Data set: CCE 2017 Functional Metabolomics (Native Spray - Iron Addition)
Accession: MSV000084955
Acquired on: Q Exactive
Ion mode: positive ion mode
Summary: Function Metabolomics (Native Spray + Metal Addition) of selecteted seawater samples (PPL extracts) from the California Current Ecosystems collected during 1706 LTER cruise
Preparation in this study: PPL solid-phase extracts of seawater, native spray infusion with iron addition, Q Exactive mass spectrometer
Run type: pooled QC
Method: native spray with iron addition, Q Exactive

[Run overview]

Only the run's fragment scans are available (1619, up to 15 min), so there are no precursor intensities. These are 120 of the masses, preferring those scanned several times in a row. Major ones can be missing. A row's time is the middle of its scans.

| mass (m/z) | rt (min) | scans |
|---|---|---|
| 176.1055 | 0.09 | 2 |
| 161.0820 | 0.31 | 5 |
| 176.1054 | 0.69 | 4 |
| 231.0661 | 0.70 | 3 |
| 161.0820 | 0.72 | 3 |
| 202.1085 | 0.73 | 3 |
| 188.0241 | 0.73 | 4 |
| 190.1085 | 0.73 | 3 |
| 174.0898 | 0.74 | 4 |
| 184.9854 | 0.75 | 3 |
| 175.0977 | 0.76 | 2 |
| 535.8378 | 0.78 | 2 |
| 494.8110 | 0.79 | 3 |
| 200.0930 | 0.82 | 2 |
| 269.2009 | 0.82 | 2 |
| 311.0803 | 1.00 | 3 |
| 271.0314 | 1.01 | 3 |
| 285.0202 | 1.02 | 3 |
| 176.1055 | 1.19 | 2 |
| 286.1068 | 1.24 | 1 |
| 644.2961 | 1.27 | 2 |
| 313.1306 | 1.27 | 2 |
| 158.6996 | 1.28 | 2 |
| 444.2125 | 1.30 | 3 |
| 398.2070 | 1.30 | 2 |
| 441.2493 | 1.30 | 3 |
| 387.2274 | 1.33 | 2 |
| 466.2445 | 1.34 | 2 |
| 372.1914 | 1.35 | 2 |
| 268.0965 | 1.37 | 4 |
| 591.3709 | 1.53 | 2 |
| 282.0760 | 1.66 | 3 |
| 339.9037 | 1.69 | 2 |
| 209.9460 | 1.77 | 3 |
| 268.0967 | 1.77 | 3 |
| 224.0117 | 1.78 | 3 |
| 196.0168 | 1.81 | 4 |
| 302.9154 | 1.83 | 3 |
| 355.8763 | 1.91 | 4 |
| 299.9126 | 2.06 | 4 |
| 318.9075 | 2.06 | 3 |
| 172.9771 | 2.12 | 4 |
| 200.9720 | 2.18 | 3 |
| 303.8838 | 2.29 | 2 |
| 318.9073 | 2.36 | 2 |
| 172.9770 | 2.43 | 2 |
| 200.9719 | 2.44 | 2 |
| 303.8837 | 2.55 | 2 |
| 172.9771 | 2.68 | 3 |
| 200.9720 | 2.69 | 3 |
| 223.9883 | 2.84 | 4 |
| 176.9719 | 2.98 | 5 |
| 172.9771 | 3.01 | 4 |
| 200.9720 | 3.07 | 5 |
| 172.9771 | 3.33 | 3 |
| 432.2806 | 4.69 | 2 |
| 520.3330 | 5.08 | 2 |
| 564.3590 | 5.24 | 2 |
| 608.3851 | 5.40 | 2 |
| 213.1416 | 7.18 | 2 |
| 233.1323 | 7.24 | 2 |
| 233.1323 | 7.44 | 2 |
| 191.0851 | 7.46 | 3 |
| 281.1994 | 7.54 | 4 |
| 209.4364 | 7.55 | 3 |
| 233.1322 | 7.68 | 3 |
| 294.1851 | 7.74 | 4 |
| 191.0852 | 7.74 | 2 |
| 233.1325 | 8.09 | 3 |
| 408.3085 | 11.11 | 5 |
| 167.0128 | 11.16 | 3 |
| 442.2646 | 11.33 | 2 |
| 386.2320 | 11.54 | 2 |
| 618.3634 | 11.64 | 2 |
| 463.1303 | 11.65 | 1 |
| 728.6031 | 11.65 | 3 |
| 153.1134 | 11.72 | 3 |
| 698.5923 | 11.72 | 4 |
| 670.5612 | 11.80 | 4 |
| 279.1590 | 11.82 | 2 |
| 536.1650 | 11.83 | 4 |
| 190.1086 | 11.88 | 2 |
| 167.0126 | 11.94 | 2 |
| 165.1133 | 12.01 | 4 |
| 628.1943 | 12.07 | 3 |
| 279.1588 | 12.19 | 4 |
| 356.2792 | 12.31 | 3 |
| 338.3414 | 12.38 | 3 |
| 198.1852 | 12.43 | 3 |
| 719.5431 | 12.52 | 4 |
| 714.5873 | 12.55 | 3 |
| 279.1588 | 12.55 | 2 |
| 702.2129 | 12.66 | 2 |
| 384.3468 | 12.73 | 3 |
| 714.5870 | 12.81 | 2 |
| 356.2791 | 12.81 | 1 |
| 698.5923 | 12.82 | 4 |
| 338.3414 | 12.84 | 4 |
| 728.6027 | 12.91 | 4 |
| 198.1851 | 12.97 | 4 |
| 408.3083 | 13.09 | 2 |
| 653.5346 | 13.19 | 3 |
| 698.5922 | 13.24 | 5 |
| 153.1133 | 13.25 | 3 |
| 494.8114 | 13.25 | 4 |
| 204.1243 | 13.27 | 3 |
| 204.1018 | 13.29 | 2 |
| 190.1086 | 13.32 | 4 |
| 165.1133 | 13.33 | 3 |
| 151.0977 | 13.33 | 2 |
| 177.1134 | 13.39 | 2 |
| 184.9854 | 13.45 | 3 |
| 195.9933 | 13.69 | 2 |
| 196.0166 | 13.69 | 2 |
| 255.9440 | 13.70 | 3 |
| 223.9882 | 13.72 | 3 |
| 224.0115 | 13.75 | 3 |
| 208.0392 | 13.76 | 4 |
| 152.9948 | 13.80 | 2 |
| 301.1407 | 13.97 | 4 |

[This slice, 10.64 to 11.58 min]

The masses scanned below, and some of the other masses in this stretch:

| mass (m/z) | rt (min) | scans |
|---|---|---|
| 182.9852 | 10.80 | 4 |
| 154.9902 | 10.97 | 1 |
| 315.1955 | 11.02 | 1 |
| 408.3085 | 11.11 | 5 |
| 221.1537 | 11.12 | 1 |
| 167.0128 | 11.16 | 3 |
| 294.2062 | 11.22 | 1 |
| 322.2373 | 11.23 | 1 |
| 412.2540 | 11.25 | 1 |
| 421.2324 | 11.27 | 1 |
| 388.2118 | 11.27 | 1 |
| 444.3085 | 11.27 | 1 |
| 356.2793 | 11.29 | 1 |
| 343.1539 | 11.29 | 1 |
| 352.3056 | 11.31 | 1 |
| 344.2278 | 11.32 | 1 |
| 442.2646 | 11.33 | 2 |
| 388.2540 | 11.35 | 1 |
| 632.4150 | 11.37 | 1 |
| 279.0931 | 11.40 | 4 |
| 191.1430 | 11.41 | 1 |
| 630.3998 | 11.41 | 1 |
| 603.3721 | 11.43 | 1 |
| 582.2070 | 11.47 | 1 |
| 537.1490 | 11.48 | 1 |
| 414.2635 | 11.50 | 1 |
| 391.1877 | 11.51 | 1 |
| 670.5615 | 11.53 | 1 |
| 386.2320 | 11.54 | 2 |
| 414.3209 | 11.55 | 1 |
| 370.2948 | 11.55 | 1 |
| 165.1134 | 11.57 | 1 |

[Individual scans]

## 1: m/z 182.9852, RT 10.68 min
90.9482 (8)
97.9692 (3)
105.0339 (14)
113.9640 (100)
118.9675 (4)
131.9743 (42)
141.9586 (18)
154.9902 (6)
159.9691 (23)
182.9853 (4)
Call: Likely inorganic or metal-containing ion.

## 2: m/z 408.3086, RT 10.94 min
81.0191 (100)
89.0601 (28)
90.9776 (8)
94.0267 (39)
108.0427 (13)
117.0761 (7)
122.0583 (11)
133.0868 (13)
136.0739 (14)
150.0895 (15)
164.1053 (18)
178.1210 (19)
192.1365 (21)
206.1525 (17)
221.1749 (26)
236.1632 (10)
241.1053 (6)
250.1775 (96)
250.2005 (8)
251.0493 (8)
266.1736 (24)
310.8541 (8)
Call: No confident formula. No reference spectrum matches.

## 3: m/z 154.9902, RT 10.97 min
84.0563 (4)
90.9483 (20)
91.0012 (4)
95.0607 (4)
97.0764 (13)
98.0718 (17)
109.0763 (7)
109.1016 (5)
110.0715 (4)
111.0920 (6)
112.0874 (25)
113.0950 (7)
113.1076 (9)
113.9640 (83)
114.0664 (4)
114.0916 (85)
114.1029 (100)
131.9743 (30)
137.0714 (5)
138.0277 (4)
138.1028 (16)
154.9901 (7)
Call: Reads as iron adduct ion (FeC4H7N2O+). This scan alone may not settle the call.

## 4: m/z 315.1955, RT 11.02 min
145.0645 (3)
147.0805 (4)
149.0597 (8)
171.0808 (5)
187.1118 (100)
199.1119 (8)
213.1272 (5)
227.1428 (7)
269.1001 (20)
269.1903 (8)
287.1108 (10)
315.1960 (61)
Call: Formula C20H26O3, ion [M+H]+. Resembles 1,4a-dimethyl-9-oxo-7-propan-2-yl-3,4,10,10a-tetrahydro-2H-phenanthrene-1-carboxylic acid (CC(C)c1ccc2c(c1)C(=O)CC1C(C)(C(=O)O)CCCC21C) but not peak for peak; possibly an isomer. Class: Prenol lipids.
Fragment ions: m/z 145.0645 C10H9O+; m/z 147.0805 C10H11O+; m/z 171.0808 C12H11O+; m/z 187.1118 C13H15O+; m/z 199.1119 C14H15O+; m/z 213.1272 C15H17O+; m/z 227.1428 C16H19O+ (loss of C4H8O2); m/z 269.1903 C19H25O+ (loss of CH2O2); m/z 315.1960 C20H27O3+ (precursor)

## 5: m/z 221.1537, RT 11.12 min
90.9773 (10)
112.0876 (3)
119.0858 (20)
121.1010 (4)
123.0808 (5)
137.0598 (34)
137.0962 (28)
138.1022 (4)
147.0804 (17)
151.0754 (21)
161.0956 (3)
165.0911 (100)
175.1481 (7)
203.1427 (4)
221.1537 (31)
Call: The ion is C14H21O2+.
Fragment ions: m/z 119.0858 C9H11+; m/z 123.0808 C8H11O+ (loss of C6H10O); m/z 137.0598 C8H9O2+ (loss of C6H12); m/z 137.0962 C9H13O+ (loss of C5H8O); m/z 147.0804 C10H11O+ (loss of C4H10O); m/z 151.0754 C9H11O2+ (loss of C5H10); m/z 165.0911 C10H13O2+ (loss of C4H8); m/z 175.1481 C13H19+ (loss of CH2O2); m/z 203.1427 C14H19O+ (loss of H2O); m/z 221.1537 C14H21O2+ (precursor)

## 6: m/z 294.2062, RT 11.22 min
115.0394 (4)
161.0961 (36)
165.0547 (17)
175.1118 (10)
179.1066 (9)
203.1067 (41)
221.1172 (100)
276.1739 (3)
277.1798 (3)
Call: The ion is C17H28NO3+. Likely class: Benzene and substituted derivatives.
Fragment ions: m/z 115.0394 C5H7O3+; m/z 161.0961 C11H13O+; m/z 165.0547 C9H9O3+; m/z 175.1118 C12H15O+; m/z 179.1066 C11H15O2+; m/z 221.1172 C13H17O3+ (loss of C4H11N)

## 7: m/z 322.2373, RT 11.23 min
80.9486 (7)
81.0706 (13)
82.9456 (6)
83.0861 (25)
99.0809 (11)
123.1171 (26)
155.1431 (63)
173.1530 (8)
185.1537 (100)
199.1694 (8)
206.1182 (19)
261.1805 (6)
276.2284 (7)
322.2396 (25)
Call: Tentative composition C19H32NO3+.
Fragment ions: m/z 81.0706 C6H9+; m/z 83.0861 C6H11+; m/z 99.0809 C6H11O+; m/z 123.1171 C9H15+; m/z 155.1431 C10H19O+; m/z 185.1537 C11H21O2+; m/z 199.1694 C12H23O2+; m/z 206.1182 C12H16NO2+; m/z 322.2396 C19H32NO3+ (precursor)

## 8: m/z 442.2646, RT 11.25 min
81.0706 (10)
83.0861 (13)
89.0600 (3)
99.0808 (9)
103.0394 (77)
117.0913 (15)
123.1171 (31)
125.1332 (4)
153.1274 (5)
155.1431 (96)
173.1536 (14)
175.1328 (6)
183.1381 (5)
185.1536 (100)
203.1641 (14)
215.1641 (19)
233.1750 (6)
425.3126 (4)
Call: C19H40NO10+; most likely C19H36O10 as [M+NH4]+. No structure assigned.
Fragment ions: m/z 81.0706 C6H9+; m/z 83.0861 C6H11+; m/z 99.0808 C6H11O+; m/z 103.0394 C4H7O3+; m/z 117.0913 C6H13O2+; m/z 123.1171 C9H15+; m/z 153.1274 C10H17O+; m/z 155.1431 C10H19O+; m/z 173.1536 C10H21O2+; m/z 175.1328 C9H19O3+; m/z 183.1381 C11H19O2+; m/z 185.1536 C11H21O2+; m/z 203.1641 C11H23O3+; m/z 215.1641 C12H23O3+; m/z 233.1750 C12H25O4+

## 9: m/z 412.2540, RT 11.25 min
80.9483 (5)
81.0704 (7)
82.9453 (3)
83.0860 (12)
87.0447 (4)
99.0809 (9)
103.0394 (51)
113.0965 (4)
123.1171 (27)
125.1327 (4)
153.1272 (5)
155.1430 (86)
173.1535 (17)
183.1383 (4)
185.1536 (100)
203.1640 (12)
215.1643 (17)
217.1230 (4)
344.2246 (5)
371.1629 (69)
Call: C18H38NO9+; most likely C18H34O9 as [M+NH4]+. No structure assigned.
Fragment ions: m/z 81.0704 C6H9+; m/z 83.0860 C6H11+; m/z 99.0809 C6H11O+; m/z 103.0394 C4H7O3+; m/z 113.0965 C7H13O+; m/z 123.1171 C9H15+; m/z 125.1327 C9H17+; m/z 153.1272 C10H17O+; m/z 155.1430 C10H19O+; m/z 173.1535 C10H21O2+; m/z 183.1383 C11H19O2+; m/z 185.1536 C11H21O2+; m/z 203.1640 C11H23O3+; m/z 215.1643 C12H23O3+

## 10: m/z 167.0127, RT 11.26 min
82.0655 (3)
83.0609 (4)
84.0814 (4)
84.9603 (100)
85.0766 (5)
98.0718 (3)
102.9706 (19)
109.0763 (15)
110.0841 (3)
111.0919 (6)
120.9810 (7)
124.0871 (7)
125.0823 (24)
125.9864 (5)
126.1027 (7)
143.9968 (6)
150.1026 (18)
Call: No confident formula. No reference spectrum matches.

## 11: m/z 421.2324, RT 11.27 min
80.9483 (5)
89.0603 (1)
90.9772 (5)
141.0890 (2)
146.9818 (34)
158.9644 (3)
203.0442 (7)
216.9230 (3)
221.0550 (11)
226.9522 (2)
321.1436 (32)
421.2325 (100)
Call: C18H39NaO7P+; most likely C18H39O7P as [M+Na]+. No structure assigned. Likely class: Organic phosphoric acids and derivatives.
Fragment ions: m/z 141.0890 C6H14NaO2+; m/z 146.9818 C2H5NaO4P+; m/z 203.0442 C6H13NaO4P+; m/z 221.0550 C6H15NaO5P+; m/z 321.1436 C12H27NaO6P+; m/z 421.2325 C18H39NaO7P+ (precursor)
Chance of each structure for C18H39O7P [M+Na]+: Tri(butoxyethyl)phosphate, CCCCOCCOP(=O)(OCCOCCCC)OCCOCCCC 0.17; other 0.83

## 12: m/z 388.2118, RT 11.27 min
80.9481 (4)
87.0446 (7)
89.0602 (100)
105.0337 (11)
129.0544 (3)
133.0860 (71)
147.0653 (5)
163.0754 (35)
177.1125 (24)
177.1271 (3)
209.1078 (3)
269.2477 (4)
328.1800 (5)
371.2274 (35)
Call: Tentative composition C22H30NO5+.
Fragment ions: m/z 87.0446 C4H7O2+; m/z 105.0337 C7H5O+; m/z 147.0653 C6H11O4+; m/z 163.0754 C10H11O2+

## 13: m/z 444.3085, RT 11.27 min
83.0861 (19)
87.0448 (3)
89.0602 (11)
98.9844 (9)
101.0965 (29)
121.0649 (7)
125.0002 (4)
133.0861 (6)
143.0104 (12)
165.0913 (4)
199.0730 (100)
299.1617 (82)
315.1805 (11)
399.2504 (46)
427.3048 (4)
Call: C20H47NO7P+; most likely C20H43O7P as [M+NH4]+. No structure assigned.
Fragment ions: m/z 83.0861 C6H11+; m/z 89.0602 C4H9O2+; m/z 98.9844 H4O4P+; m/z 101.0965 C6H13O+; m/z 121.0649 C8H9O+; m/z 133.0861 C6H13O3+; m/z 143.0104 C2H8O5P+; m/z 165.0913 C10H13O2+; m/z 199.0730 C6H16O5P+; m/z 299.1617 C12H28O6P+; m/z 399.2504 C18H40O7P+ (loss of C2H7N)
Chance of each structure for C20H43O7P [M+NH4]+: CCCCCCOCCOP(=O)(OCCOCCCC)OCCOCCCC (in silico) 0.10; other 0.90

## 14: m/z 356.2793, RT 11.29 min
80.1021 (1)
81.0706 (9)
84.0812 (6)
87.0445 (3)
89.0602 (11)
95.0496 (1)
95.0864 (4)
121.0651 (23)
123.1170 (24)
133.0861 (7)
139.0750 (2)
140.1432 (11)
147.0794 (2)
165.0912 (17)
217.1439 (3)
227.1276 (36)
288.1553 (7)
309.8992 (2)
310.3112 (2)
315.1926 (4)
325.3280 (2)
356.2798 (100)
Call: Tentative composition C20H38NO4+.
Fragment ions: m/z 81.0706 C6H9+; m/z 84.0812 C5H10N+; m/z 87.0445 C4H7O2+; m/z 95.0496 C6H7O+; m/z 95.0864 C7H11+; m/z 121.0651 C8H9O+; m/z 123.1170 C9H15+; m/z 139.0750 C8H11O2+; m/z 140.1432 C9H18N+; m/z 165.0912 C10H13O2+; m/z 217.1439 C11H21O4+; m/z 227.1276 C12H19O4+; m/z 356.2798 C20H38NO4+ (precursor)

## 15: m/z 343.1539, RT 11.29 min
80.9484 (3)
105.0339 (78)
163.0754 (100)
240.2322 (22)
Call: The ion is C20H23O5+. Likely class: Benzene and substituted derivatives.
Fragment ions: m/z 105.0339 C7H5O+; m/z 163.0754 C10H11O2+

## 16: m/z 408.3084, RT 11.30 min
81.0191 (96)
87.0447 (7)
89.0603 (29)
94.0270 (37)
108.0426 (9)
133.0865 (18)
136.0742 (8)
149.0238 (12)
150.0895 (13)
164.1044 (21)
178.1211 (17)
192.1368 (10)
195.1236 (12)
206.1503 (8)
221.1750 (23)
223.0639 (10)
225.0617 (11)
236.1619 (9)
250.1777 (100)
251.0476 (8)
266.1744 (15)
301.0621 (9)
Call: No confident formula. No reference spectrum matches.

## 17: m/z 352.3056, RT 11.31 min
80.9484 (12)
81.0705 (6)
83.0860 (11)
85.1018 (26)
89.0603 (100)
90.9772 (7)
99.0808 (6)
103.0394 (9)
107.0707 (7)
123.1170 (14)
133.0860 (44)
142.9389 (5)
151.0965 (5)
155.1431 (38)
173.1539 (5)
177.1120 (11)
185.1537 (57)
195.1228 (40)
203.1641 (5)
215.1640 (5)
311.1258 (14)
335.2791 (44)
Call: C18H42NO5+; most likely C18H38O5 as [M+NH4]+. No structure assigned. Likely class: Organooxygen compounds.
Fragment ions: m/z 81.0705 C6H9+; m/z 83.0860 C6H11+; m/z 85.1018 C6H13+; m/z 99.0808 C6H11O+; m/z 103.0394 C4H7O3+; m/z 107.0707 C4H11O3+; m/z 123.1170 C9H15+; m/z 151.0965 C6H15O4+; m/z 155.1431 C10H19O+; m/z 173.1539 C10H21O2+; m/z 185.1537 C11H21O2+; m/z 195.1228 C8H19O5+; m/z 335.2791 C18H39O5+ (loss of NH3)
Chance of each structure for C18H38O5 [M+NH4]+: 2-[2-[2-(2-decoxyethoxy)ethoxy]ethoxy]ethanol, CCCCCCCCCCOCCOCCOCCOCCO 0.37; 2-[2-[2-[2-(8-methylnonoxy)ethoxy]ethoxy]ethoxy]ethanol, CC(C)CCCCCCCOCCOCCOCCOCCO 0.05; other 0.58

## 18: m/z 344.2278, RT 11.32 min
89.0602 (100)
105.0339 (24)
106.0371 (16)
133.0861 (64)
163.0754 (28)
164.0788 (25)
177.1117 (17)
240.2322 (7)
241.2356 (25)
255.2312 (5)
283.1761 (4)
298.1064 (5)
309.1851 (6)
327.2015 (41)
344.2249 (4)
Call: Likely heptaethylene glycol, OCCOCCOCCOCCOCCOCCOCCO (C14H30O8, [M+NH4]+). Likely class: Organooxygen compounds.
Fragment ions: m/z 89.0602 C4H9O2+ (*CCOCCO); m/z 105.0339 C7H5O+; m/z 133.0861 C6H13O3+ (*CCOCCOCCO); m/z 163.0754 C10H11O2+; m/z 177.1117 C8H17O4+ (*CCOCCOCCOCCO); m/z 327.2015 C14H31O8+ (loss of NH3); m/z 344.2249 C14H34NO8+ (precursor)
Chance of each structure for C14H30O8 [M+NH4]+: heptaethylene glycol, OCCOCCOCCOCCOCCOCCOCCO 0.86; other 0.14

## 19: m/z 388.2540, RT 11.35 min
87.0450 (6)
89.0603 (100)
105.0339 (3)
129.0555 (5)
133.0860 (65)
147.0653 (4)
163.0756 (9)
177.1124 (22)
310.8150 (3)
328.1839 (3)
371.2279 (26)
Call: Octaethylene glycol, OCCOCCOCCOCCOCCOCCOCCOCCO or a close isomer (C16H34O9, [M+NH4]+). Likely class: Organooxygen compounds.
Fragment ions: m/z 87.0450 C4H7O2+; m/z 89.0603 C4H9O2+; m/z 129.0555 C6H9O3+; m/z 133.0860 C6H13O3+; m/z 147.0653 C6H11O4+; m/z 163.0756 C10H11O2+; m/z 177.1124 C8H17O4+; m/z 371.2279 C16H35O9+ (loss of NH3)
Chance of each structure for C16H34O9 [M+NH4]+: Octaethylene glycol, OCCOCCOCCOCCOCCOCCOCCOCCO 0.44; other 0.56

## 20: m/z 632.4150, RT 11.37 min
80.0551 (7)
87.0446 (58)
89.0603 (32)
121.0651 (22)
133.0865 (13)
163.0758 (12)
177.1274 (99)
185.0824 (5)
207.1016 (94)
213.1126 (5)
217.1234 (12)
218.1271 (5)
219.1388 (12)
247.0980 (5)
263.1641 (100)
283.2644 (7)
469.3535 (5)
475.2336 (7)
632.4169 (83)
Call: C36H58NO8+; most likely C36H54O8 as [M+NH4]+. No structure assigned.
Fragment ions: m/z 87.0446 C4H7O2+; m/z 121.0651 C8H9O+; m/z 163.0758 C10H11O2+; m/z 177.1274 C12H17O+; m/z 207.1016 C12H15O3+; m/z 213.1126 C11H17O4+; m/z 217.1234 C14H17O2+; m/z 219.1388 C14H19O2+; m/z 247.0980 C14H15O4+; m/z 263.1641 C16H23O3+; m/z 283.2644 C18H35O2+; m/z 469.3535 C27H49O6+; m/z 475.2336 C26H35O8+; m/z 632.4169 C36H58NO8+ (precursor)
Chance of each structure for C36H54O8 [M+NH4]+: Cc1cc(CCC(=O)OCCOCCCCOCCOC(=O)CCc2cc(C)c(O)c(C(C)(C)C)c2)cc(C(C)(C)C)c1O (in silico) 0.16; other 0.84

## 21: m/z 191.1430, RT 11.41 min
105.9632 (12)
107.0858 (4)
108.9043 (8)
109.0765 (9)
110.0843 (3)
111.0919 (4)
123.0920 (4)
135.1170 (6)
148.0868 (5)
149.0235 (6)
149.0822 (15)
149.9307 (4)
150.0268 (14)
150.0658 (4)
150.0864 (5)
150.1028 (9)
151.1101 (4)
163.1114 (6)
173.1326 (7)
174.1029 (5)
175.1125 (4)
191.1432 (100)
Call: Tentative composition C13H19O+.

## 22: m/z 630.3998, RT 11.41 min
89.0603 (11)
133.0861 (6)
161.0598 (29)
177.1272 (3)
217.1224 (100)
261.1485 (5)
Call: Tentative composition C36H56NO8+.
Fragment ions: m/z 161.0598 C10H9O2+; m/z 217.1224 C14H17O2+; m/z 261.1485 C16H21O3+

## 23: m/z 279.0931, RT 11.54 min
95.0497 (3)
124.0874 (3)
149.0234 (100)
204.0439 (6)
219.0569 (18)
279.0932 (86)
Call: The ion is C18H16OP+. Much of the strong signal is not assigned to this ion.

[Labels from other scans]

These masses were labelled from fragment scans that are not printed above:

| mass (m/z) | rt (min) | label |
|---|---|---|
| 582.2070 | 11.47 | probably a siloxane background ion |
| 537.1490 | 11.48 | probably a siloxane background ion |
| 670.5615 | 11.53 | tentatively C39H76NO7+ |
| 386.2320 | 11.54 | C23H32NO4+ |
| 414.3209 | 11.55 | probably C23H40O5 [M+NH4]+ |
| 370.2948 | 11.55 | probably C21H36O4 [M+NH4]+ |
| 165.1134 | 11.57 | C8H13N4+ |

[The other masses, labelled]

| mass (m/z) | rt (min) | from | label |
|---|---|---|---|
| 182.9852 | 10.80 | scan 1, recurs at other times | probably an inorganic or metal-containing ion (perhaps background, or a peak's tail) |
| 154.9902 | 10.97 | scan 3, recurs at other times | probably an iron adduct ion (perhaps background, or a peak's tail) |
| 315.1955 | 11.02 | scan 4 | tentatively 1,4a-dimethyl-9-oxo-7-propan-2-yl-3,4,10,10a-tetrahydro-2H-phenanthrene-1-carboxylic acid or an isomer, C20H26O3 [M+H]+ |
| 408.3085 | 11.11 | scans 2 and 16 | no label |
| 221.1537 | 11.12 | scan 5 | C14H21O2+ |
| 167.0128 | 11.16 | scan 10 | no label |
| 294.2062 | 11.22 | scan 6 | C17H28NO3+ |
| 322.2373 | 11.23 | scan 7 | tentatively C19H32NO3+ |
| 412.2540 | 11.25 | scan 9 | probably C18H34O9 [M+NH4]+ |
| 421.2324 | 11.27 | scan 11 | probably C18H39O7P [M+Na]+ |
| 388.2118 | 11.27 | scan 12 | tentatively C22H30NO5+ |
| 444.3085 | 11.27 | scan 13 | probably C20H43O7P [M+NH4]+ |
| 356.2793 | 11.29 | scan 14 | tentatively C20H38NO4+ |
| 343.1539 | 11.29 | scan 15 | C20H23O5+ |
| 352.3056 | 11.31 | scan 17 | probably C18H38O5 [M+NH4]+ |
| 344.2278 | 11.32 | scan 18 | likely heptaethylene glycol, C14H30O8 [M+NH4]+, usually a lab contaminant |
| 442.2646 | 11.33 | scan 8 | probably C19H36O10 [M+NH4]+ |
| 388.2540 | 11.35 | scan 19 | Octaethylene glycol or an isomer, C16H34O9 [M+NH4]+, usually a lab contaminant |
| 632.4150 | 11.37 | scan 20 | probably C36H54O8 [M+NH4]+ |
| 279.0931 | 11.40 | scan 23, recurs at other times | probably C18H16OP+ (the spectrum may be mixed) (perhaps background, or a peak's tail) |
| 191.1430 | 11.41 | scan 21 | tentatively C13H19O+ |
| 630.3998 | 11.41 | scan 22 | tentatively C36H56NO8+ |
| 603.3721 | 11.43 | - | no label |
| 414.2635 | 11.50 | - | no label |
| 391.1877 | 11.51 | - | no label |